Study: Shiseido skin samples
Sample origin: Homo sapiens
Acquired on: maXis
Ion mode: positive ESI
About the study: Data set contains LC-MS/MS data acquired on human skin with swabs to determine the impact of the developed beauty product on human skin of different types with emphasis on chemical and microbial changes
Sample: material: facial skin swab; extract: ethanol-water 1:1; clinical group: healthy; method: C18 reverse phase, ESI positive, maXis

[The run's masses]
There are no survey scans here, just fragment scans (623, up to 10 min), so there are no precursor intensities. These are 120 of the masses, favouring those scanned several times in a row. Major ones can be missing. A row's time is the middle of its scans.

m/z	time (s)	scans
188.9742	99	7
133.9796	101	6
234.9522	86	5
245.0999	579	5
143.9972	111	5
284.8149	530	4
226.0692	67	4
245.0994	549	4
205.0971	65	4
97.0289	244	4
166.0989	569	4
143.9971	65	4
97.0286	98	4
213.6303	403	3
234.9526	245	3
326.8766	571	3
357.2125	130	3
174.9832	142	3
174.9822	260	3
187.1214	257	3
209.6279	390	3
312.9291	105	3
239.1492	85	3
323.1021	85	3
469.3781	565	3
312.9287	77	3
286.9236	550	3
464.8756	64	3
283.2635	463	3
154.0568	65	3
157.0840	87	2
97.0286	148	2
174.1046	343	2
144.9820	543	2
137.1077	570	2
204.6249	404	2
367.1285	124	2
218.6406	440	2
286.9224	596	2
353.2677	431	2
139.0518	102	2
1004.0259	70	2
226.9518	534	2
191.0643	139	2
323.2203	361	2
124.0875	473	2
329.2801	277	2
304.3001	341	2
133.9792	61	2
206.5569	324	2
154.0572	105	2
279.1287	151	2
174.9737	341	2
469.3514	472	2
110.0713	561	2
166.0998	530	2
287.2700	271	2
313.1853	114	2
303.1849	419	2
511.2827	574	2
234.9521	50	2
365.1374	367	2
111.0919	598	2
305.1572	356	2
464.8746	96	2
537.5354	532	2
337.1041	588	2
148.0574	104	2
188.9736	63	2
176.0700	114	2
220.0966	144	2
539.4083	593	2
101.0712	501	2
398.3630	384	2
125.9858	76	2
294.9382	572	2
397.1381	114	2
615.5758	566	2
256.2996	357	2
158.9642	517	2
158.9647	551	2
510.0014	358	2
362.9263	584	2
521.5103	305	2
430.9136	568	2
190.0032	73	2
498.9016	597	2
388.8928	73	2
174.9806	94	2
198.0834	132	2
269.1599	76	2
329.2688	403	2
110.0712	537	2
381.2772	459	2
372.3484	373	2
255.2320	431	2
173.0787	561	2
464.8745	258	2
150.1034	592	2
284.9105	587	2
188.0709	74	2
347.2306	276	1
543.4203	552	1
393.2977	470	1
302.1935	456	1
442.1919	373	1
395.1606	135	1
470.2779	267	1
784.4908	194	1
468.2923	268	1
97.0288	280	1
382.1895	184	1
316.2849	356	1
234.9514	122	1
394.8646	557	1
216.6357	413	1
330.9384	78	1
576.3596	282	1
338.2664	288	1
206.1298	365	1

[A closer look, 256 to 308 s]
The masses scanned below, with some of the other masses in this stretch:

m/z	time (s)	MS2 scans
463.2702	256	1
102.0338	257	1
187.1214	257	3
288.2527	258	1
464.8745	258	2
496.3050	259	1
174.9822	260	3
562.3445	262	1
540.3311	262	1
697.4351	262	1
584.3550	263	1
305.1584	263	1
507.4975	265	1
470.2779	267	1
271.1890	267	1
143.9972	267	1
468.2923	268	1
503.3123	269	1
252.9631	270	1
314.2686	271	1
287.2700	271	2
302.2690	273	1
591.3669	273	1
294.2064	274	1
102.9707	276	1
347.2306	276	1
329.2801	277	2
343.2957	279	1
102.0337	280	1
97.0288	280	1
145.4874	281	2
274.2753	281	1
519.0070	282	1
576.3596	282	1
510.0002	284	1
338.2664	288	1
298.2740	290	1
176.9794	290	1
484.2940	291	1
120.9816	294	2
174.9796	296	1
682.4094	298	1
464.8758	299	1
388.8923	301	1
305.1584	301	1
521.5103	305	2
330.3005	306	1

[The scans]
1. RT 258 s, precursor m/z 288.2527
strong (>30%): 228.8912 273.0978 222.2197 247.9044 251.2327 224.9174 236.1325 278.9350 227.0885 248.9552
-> Best ion formula, uncertain: C16H34NO3+. A better scan would help confirm this. Much of the strong signal is not assigned to this ion.

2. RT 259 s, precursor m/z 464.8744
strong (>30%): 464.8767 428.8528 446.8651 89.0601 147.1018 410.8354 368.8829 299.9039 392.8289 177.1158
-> Precursor loses H2O to 446.8651, 2 H2O to 428.8528. Low-mass fragments fit 89.0601 C4H9O2+. Commonly read as 89.0601 (polyethylene glycol unit), though other structures fit.

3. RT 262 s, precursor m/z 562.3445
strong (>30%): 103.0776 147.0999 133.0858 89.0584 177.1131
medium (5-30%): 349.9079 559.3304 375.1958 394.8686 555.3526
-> Low-mass fragments fit 89.0584 C4H9O2+. Commonly read as 89.0584 (polyethylene glycol unit), though other structures fit.

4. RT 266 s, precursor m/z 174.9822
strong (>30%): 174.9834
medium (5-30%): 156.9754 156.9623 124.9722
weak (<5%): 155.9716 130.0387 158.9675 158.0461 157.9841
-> Likely inorganic or metal-containing ion. A better scan would help confirm this.

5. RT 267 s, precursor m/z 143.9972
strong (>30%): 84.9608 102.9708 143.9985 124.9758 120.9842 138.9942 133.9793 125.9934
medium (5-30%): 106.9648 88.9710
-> Likely inorganic or metal-containing ion. A better scan would help confirm this.

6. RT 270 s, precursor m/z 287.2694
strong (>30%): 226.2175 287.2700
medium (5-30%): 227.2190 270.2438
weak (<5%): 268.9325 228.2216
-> C16H35N2O2+; most likely C16H34N2O2 as [M+H]+. No structure assigned. A better scan would help confirm this.
Structure candidates for C16H34N2O2 [M+H]+, most likely first:
- N-[2-(2-hydroxyethylamino)ethyl]dodecanamide, CCCCCCCCCCCC(=O)NCCNCCO 35%
- not listed 65%
Peak formulas, by exact mass:
- m/z 226.2175 C14H28NO+ (loss of C2H7NO)
- m/z 270.2438 C16H32NO2+ (loss of NH3)
- m/z 287.2700 C16H35N2O2+ precursor

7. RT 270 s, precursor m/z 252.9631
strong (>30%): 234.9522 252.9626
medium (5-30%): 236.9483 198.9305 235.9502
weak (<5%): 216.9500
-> Likely inorganic or metal-containing ion.

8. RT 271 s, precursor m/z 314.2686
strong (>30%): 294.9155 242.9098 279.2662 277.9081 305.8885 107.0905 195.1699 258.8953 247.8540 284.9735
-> Best ion formula, uncertain: C18H36NO3+. Much of the strong signal is not assigned to this ion.

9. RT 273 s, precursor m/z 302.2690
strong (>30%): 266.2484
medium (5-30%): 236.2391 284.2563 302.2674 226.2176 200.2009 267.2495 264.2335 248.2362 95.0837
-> Tentatively the lipid SPB 17:1;O3 (C17H35NO3, [M+H]+).
Peak formulas, by exact mass:
- m/z 95.0837 C7H11+
- m/z 200.2009 C12H26NO+ (loss of C5H10O2)
- m/z 226.2176 C14H28NO+ (loss of C3H8O2)
- m/z 236.2391 C16H30N+
- m/z 248.2362 C17H30N+ (loss of 3 H2O)
- m/z 266.2484 C17H32NO+ (loss of 2 H2O)
- m/z 284.2563 C17H34NO2+ (loss of H2O)
- m/z 302.2674 C17H36NO3+ precursor

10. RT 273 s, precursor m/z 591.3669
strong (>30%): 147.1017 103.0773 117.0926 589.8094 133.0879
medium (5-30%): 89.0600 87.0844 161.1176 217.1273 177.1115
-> Low-mass fragments fit 103.0773 C5H11O2+, 89.0600 C4H9O2+. Commonly read as 89.0600 (polyethylene glycol unit), though other structures fit.

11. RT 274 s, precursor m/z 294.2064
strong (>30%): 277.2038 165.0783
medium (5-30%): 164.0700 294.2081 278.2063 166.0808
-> C17H28NO3+; most likely C17H27NO3 as [M+H]+. No structure assigned.
Peak formulas, by exact mass:
- m/z 164.0700 C9H10NO2+ (loss of C8H18O)
- m/z 294.2081 C17H28NO3+ precursor

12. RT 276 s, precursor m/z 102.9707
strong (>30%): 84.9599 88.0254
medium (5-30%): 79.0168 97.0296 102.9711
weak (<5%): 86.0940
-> Likely inorganic or metal-containing ion. A better scan would help confirm this.

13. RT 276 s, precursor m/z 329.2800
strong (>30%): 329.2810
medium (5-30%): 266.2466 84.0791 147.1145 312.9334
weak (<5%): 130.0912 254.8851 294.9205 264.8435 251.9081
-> [M+H]+ of C18H36N2O3; a weak lead is Lys-C12:0, CCCCCCCCCCCC(=O)NC(CCCCN)C(=O)O or something close to it.

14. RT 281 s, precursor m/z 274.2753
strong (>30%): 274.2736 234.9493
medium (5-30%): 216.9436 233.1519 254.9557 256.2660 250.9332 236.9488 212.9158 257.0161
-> Best ion formula, uncertain: C16H36NO2+. A better scan would help confirm this.

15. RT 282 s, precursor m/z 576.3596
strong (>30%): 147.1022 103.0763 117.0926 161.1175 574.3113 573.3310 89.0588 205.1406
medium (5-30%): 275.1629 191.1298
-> The ion is C25H54NO13+. A better scan would help confirm this.
Peak formulas, by exact mass:
- m/z 89.0588 C4H9O2+
- m/z 103.0763 C5H11O2+
- m/z 117.0926 C6H13O2+
- m/z 147.1022 C7H15O3+
- m/z 161.1175 C8H17O3+
- m/z 191.1298 C9H19O4+
- m/z 275.1629 C17H23O3+

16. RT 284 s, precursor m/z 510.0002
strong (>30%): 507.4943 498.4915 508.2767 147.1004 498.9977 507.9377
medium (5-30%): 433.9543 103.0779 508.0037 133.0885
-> Not annotated.

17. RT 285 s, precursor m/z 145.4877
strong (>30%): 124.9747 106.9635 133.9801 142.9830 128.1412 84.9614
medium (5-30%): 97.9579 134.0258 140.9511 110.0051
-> Likely inorganic or metal-containing ion.

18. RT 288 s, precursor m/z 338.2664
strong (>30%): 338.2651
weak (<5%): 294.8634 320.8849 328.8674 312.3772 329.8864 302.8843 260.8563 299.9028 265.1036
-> Best ion formula, uncertain: C18H37NNaO3+. Another ion of the same compound would help confirm this.

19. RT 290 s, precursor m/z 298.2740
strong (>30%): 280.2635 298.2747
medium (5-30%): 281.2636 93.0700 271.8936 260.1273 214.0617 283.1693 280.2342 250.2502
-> The ion is C18H36NO2+.

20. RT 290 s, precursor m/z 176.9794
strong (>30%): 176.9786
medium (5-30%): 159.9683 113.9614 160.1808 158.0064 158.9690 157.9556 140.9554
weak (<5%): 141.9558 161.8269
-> Likely inorganic or metal-containing ion. A better scan would help confirm this.

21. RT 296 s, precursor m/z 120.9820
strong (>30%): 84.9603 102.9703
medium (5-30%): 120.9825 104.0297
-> Likely inorganic or metal-containing ion. A better scan would help confirm this.

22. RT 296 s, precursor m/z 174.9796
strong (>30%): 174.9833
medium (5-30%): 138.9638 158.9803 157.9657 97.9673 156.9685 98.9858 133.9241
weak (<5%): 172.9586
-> Likely inorganic or metal-containing ion. A better scan would help confirm this.

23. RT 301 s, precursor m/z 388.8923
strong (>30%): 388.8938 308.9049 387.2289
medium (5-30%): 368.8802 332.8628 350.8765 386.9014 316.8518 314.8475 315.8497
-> Unknown.

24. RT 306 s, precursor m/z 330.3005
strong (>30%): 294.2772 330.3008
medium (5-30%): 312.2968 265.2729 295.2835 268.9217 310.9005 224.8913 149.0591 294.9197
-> Best ion formula, uncertain: C19H40NO3+. Much of the strong signal is not assigned to this ion.

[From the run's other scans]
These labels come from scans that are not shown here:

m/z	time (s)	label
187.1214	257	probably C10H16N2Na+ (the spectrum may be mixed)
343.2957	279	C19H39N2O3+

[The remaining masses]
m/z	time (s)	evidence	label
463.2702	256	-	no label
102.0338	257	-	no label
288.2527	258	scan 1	tentatively C16H34NO3+ (the spectrum may be mixed)
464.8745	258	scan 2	no label
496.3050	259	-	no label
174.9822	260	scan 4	probably an inorganic or metal-containing ion
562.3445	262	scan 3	no label
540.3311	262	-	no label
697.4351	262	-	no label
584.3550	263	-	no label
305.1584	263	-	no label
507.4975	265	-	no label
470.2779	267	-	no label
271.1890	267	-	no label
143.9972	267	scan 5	probably an inorganic or metal-containing ion
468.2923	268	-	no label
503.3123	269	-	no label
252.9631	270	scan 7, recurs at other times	probably an inorganic or metal-containing ion (perhaps background, or a peak's tail)
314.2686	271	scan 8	tentatively C18H36NO3+ (the spectrum may be mixed)
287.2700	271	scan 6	probably C16H34N2O2 [M+H]+
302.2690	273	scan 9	tentatively SPB 17:1;O3, C17H35NO3 [M+H]+
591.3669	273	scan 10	no label
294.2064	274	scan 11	probably C17H27NO3 [M+H]+
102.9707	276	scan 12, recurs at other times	probably an inorganic or metal-containing ion (perhaps background, or a peak's tail)
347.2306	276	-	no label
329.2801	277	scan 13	tentatively Lys-C12:0 or an isomer, C18H36N2O3 [M+H]+
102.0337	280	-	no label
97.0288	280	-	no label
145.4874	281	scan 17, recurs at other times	probably an inorganic or metal-containing ion (perhaps background, or a peak's tail)
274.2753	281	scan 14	tentatively C16H36NO2+
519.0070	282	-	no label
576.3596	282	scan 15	probably C25H54NO13+
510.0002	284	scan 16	no label
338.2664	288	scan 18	tentatively C18H37NNaO3+
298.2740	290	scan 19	probably C18H36NO2+
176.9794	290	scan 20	probably an inorganic or metal-containing ion
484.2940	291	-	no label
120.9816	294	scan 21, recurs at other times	probably an inorganic or metal-containing ion (perhaps background, or a peak's tail)
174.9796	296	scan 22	probably an inorganic or metal-containing ion
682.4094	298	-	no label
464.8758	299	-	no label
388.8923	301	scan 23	no label
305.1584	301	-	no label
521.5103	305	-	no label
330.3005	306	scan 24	tentatively C19H40NO3+ (the spectrum may be mixed)